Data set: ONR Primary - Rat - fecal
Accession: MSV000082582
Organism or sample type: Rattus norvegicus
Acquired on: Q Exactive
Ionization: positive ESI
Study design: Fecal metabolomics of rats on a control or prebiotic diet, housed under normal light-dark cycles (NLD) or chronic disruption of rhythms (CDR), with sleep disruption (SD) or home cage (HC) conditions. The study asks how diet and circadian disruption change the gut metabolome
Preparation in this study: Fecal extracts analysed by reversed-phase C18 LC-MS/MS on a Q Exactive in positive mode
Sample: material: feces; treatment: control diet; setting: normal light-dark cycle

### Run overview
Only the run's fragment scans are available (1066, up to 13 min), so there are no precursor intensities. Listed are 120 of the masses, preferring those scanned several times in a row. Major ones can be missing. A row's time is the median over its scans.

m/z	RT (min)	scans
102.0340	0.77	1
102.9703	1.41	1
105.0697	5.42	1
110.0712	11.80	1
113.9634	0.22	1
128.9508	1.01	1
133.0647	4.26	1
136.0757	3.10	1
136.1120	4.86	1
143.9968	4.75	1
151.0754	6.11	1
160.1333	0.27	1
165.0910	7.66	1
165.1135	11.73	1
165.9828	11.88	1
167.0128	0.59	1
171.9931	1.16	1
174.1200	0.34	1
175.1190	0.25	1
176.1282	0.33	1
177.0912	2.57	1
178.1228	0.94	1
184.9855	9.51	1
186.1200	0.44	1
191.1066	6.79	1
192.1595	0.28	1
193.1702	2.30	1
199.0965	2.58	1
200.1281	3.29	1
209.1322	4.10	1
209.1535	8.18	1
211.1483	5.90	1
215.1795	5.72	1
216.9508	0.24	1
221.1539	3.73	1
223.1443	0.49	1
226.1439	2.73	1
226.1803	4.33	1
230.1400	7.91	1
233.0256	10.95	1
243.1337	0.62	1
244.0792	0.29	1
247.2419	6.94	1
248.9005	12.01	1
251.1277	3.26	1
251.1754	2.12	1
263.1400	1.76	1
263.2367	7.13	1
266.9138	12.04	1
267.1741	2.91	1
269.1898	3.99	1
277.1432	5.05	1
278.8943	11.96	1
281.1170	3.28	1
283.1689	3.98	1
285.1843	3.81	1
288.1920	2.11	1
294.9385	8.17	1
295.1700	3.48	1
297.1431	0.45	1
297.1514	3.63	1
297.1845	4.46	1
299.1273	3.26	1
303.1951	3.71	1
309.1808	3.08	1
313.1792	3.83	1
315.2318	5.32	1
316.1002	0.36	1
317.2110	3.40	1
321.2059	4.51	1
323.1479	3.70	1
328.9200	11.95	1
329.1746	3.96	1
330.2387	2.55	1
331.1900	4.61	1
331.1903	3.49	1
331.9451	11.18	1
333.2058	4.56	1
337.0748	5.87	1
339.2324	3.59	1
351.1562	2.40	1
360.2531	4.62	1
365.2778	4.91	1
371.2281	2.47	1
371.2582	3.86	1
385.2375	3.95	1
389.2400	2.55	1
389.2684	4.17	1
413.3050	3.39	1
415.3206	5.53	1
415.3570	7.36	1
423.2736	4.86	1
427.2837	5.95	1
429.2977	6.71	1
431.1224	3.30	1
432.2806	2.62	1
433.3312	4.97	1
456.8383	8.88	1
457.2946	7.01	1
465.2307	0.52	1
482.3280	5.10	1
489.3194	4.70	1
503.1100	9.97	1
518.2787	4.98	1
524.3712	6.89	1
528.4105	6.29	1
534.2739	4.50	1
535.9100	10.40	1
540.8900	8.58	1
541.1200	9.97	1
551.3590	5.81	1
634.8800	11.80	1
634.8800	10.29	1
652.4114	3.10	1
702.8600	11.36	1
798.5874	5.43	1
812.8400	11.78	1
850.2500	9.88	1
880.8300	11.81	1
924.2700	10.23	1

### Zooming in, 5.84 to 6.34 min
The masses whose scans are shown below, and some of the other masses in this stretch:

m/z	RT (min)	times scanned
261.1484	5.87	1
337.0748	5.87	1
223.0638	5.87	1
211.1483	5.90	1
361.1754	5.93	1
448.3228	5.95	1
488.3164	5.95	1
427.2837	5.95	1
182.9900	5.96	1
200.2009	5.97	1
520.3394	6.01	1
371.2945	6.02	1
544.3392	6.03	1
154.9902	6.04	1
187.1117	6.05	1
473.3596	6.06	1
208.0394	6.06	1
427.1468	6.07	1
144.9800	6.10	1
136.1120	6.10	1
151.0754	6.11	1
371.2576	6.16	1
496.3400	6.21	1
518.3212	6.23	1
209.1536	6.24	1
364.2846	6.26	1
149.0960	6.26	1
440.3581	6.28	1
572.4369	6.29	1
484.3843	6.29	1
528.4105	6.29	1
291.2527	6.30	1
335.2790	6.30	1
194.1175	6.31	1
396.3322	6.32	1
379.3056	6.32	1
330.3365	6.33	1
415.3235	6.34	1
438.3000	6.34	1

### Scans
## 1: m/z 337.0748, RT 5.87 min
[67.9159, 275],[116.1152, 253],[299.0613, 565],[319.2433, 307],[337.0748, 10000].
Likely siloxane background ion. A better scan would help confirm this.

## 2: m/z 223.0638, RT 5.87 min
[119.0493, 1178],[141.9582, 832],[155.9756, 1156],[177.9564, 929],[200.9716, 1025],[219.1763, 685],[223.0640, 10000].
Likely inorganic or metal-containing ion.

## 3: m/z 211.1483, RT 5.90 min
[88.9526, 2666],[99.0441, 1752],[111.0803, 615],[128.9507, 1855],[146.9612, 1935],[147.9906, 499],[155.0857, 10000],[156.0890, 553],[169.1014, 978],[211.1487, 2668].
Composition C16H19+; not identified further. A better scan would help confirm this.
Peak assignments:
- 211.1487 = precursor
- 169.1014 = C13H13+
- 155.0857 = C12H11+

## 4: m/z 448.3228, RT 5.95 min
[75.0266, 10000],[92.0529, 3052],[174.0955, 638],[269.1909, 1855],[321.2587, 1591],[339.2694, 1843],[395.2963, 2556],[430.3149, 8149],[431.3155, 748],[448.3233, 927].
Ion formula probably C27H46NO2S+. A better scan would help confirm this.
Possible structures for C27H47NO3S [M+H-H2O]+ (probability):
- CSCCNC(=O)CCC(C)C1CCC2C3C(O)CC4CC(O)CCC4(C)C3CCC12C: 13%
- CSCCNC(=O)CCC(C)C1CCC2C3CC(O)C4CC(O)CCC4(C)C3CCC12C (in silico): 6%
- other: 81%
Peak assignments:
- 448.3233 = precursor
- 430.3149 = C27H44NOS+
- 339.2694 = C24H35O+
- 321.2587 = C24H33+
- 269.1909 = C19H25O+
- 174.0955 = C8H16NOS+
- 92.0529 = C3H10NS+
- 75.0266 = C3H7S+

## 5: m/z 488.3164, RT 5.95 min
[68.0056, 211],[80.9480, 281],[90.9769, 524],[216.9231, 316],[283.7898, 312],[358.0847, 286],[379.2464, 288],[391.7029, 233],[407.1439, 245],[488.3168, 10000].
Ion formula probably C27H47NNaO3S+. Another ion of the same compound would help confirm this.

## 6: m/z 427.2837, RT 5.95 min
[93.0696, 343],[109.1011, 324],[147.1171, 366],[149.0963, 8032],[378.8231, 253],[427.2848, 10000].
Ion formula probably C27H39O4+.
Peak assignments:
- 427.2848 = precursor
- 149.0963 = C10H13O+
- 147.1171 = C11H15+
- 109.1011 = C8H13+
- 93.0696 = C7H9+

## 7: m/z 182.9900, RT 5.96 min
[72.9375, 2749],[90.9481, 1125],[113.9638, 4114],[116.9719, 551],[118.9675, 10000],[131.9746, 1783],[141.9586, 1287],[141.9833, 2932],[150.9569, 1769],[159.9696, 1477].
Likely inorganic or metal-containing ion.

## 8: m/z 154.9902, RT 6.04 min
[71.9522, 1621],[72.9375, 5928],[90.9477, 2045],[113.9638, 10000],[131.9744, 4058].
Likely inorganic or metal-containing ion.

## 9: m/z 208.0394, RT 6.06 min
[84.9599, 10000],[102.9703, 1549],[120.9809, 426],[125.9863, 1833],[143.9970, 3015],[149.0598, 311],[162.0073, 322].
Likely calcium adduct ion: CaC7H10N3O2+.

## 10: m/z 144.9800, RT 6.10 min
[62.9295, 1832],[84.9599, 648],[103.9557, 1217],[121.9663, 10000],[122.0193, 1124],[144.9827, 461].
Likely inorganic or metal-containing ion.

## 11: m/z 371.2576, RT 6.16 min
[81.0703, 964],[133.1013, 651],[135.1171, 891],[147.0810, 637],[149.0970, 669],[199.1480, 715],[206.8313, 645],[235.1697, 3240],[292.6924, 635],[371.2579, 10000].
Ion formula probably C24H35O3+.
Peak assignments:
- 371.2579 = precursor
- 235.1697 = C15H23O2+
- 199.1480 = C15H19+
- 149.0970 = C10H13O+
- 147.0810 = C10H11O+
- 135.1171 = C10H15+
- 133.1013 = C10H13+
- 81.0703 = C6H9+

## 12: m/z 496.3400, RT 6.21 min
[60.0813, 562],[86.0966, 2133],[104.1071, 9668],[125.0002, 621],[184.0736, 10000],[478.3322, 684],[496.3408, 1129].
[M+H]+ of LPC 16:0, C24H50NO7P (rule-based lipid annotation).
Peak assignments:
- 496.3408 = precursor
- 184.0736 = C5H15NO4P+
- 125.0002 = C2H6O4P+
- 104.1071 = C5H14NO+
- 86.0966 = C5H12N+
- 60.0813 = C3H10N+

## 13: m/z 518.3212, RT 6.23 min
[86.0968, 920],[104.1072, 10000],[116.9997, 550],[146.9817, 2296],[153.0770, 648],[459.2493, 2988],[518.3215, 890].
Appears at about the same time as scan 12, and the two masses fit one molecule, C24H50NO7P, as [M+H]+ there and [M+Na]+ here. Probably LPC 16:0, C24H50NO7P, as [M+Na]+.
Peak assignments:
- 518.3215 = precursor
- 459.2493 = C21H41NaO7P+
- 146.9817 = C2H5NaO4P+
- 104.1072 = C5H14NO+
- 86.0968 = C5H12N+

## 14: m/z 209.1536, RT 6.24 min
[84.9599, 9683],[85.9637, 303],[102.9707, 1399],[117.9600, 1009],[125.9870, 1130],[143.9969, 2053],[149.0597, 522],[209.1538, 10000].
Composition C13H21O2+; not identified further. A better scan would help confirm this. Much of the strong signal is not assigned to this ion.

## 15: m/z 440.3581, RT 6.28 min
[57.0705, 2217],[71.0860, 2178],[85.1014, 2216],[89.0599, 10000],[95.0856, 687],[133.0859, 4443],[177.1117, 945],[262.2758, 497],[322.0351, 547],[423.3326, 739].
[M+NH4]+ of C22H46O7; a weak lead is CCCCCCCCCCOCCOCCOCCOCCOCCOCCO or something close to it. Likely class: Organooxygen compounds.
Peak assignments:
- 423.3326 = C22H47O7+
- 177.1117 = C8H17O4+
- 133.0859 = C6H13O3+
- 95.0856 = C7H11+
- 89.0599 = C4H9O2+
- 85.1014 = C6H13+
- 71.0860 = C5H11+
- 57.0705 = C4H9+

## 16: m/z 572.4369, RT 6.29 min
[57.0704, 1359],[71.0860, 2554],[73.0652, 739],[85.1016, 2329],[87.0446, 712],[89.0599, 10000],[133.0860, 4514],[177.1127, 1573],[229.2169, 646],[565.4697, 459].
[M+NH4]+ of C28H58O10; a weak lead is CCCCCCCCCCOCCOCCOCCOCCOCCOCCOCCOCCOCCO or something close to it. Likely class: Organooxygen compounds.
Peak assignments:
- 229.2169 = C14H29O2+
- 177.1127 = C8H17O4+
- 133.0860 = C6H13O3+
- 89.0599 = C4H9O2+
- 87.0446 = C4H7O2+
- 85.1016 = C6H13+
- 73.0652 = C4H9O+
- 71.0860 = C5H11+
- 57.0704 = C4H9+

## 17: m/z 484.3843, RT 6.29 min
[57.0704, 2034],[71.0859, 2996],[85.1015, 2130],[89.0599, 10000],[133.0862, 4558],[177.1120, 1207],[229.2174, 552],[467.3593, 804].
[M+NH4]+ of C24H50O8; a weak lead is CCCCCCCCCCOCCOCCOCCOCCOCCOCCOCCO or something close to it. Likely class: Organooxygen compounds.
Peak assignments:
- 467.3593 = C24H51O8+
- 229.2174 = C14H29O2+
- 177.1120 = C8H17O4+
- 133.0862 = C6H13O3+
- 89.0599 = C4H9O2+
- 85.1015 = C6H13+
- 71.0859 = C5H11+
- 57.0704 = C4H9+

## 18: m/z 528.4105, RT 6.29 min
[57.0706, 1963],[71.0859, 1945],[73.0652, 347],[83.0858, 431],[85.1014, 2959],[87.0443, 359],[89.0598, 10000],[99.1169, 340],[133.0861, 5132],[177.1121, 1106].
Likely CCCCCCCCCCOCCOCCOCCOCCOCCOCCOCCOCCO or a close isomer (C26H54O9, [M+NH4]+). Likely class: Organooxygen compounds.
Peak assignments:
- 177.1121 = C8H17O4+
- 133.0861 = C6H13O3+
- 89.0598 = C4H9O2+
- 85.1014 = C6H13+
- 83.0858 = C6H11+
- 71.0859 = C5H11+
- 57.0706 = C4H9+

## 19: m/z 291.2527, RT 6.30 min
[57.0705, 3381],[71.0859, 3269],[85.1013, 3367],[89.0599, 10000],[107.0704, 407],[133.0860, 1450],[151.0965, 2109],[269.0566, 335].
[M+H]+ of C16H34O4; a weak lead is 2-[2-(2-decoxyethoxy)ethoxy]ethanol, CCCCCCCCCCOCCOCCOCCO or something close to it. Likely class: Organooxygen compounds.
Peak assignments:
- 151.0965 = C6H15O4+
- 107.0704 = C4H11O3+
- 85.1013 = C6H13+
- 71.0859 = C5H11+
- 57.0705 = C4H9+

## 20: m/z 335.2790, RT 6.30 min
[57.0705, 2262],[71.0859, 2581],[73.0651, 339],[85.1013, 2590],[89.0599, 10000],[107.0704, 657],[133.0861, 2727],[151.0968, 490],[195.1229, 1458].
[M+H]+ of C18H38O5; a weak lead is 2-[2-[2-(2-decoxyethoxy)ethoxy]ethoxy]ethanol, CCCCCCCCCCOCCOCCOCCOCCO or something close to it. Likely class: Organooxygen compounds.
Peak assignments:
- 195.1229 = C8H19O5+
- 151.0968 = C6H15O4+
- 107.0704 = C4H11O3+
- 85.1013 = C6H13+
- 71.0859 = C5H11+
- 57.0705 = C4H9+

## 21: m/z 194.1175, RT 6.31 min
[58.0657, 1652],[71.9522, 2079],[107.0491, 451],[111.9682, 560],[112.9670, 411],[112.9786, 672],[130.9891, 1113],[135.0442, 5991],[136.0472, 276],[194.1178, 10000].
C11H16NO2+; most likely C11H16NO2 as [M]+. No structure assigned.
Possible structures for C11H16NO2 [M]+ (probability):
- (4-carboxyphenyl)methyl-trimethylazanium, C[N+](C)(C)Cc1ccc(C(=O)O)cc1: 48%
- (3-carboxyphenyl)methyl-trimethylazanium, C[N+](C)(C)Cc1cccc(C(=O)O)c1: 3%
- other: 49%
Peak assignments:
- 194.1178 = precursor
- 135.0442 = C8H7O2+
- 107.0491 = C7H7O+
- 58.0657 = C3H8N+

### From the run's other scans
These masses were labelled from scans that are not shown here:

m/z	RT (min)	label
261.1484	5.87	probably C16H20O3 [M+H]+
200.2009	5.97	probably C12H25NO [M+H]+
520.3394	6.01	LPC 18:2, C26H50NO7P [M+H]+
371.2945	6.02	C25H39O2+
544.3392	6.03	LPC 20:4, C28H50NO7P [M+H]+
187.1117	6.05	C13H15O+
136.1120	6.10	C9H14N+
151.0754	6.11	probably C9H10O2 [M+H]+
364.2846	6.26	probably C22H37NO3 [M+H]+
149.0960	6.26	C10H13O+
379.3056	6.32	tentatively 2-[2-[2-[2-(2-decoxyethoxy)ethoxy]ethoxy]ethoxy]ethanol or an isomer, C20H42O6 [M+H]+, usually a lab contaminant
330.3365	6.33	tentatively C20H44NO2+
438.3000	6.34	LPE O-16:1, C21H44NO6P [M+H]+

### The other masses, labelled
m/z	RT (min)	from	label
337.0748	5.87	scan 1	probably a siloxane background ion
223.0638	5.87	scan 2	probably an inorganic or metal-containing ion
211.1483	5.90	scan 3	probably C16H19+
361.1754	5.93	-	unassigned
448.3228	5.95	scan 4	tentatively C27H46NO2S+
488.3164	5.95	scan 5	tentatively C27H47NNaO3S+
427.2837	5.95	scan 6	tentatively C27H39O4+
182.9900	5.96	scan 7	probably an inorganic or metal-containing ion
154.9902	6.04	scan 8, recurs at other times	probably an inorganic or metal-containing ion (perhaps background, or a peak's tail)
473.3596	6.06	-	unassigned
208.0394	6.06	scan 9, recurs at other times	probably a calcium adduct ion (perhaps background, or a peak's tail)
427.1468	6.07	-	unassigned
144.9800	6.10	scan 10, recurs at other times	probably an inorganic or metal-containing ion (perhaps background, or a peak's tail)
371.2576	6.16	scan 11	tentatively C24H35O3+
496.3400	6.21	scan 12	LPC 16:0, C24H50NO7P [M+H]+
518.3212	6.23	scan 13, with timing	probably [M+Na]+ of the molecule that gives 496.3400 (LPC 16:0)
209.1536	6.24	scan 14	probably C13H21O2+ (the spectrum may be mixed)
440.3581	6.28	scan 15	tentatively CCCCCCCCCCOCCOCCOCCOCCOCCOCCO or an isomer, C22H46O7 [M+NH4]+, usually a lab contaminant
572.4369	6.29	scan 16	tentatively CCCCCCCCCCOCCOCCOCCOCCOCCOCCOCCOCCOCCO or an isomer, C28H58O10 [M+NH4]+, usually a lab contaminant
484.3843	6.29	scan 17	tentatively CCCCCCCCCCOCCOCCOCCOCCOCCOCCOCCO or an isomer, C24H50O8 [M+NH4]+, usually a lab contaminant
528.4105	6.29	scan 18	likely CCCCCCCCCCOCCOCCOCCOCCOCCOCCOCCOCCO or an isomer, C26H54O9 [M+NH4]+, usually a lab contaminant
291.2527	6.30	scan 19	tentatively 2-[2-(2-decoxyethoxy)ethoxy]ethanol or an isomer, C16H34O4 [M+H]+, usually a lab contaminant
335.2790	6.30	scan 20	tentatively 2-[2-[2-(2-decoxyethoxy)ethoxy]ethoxy]ethanol or an isomer, C18H38O5 [M+H]+, usually a lab contaminant
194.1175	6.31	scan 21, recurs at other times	probably C11H16NO2 [M]+ (perhaps background, or a peak's tail)
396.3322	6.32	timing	probably [M+NH4]+ of the molecule that gives 379.3056 (C20H42O6), usually a lab contaminant
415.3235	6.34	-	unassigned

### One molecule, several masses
- At 6.21 min, 2 masses probably come from one molecule, LPC 16:0 (C24H50NO7P): 496.3400 [M+H]+ and 518.3212 [M+Na]+.
- At 6.32 min, 2 masses probably come from one molecule, tentatively 2-[2-[2-[2-(2-decoxyethoxy)ethoxy]ethoxy]ethoxy]ethanol or an isomer (C20H42O6), usually a lab contaminant: 379.3056 [M+H]+ and 396.3322 [M+NH4]+.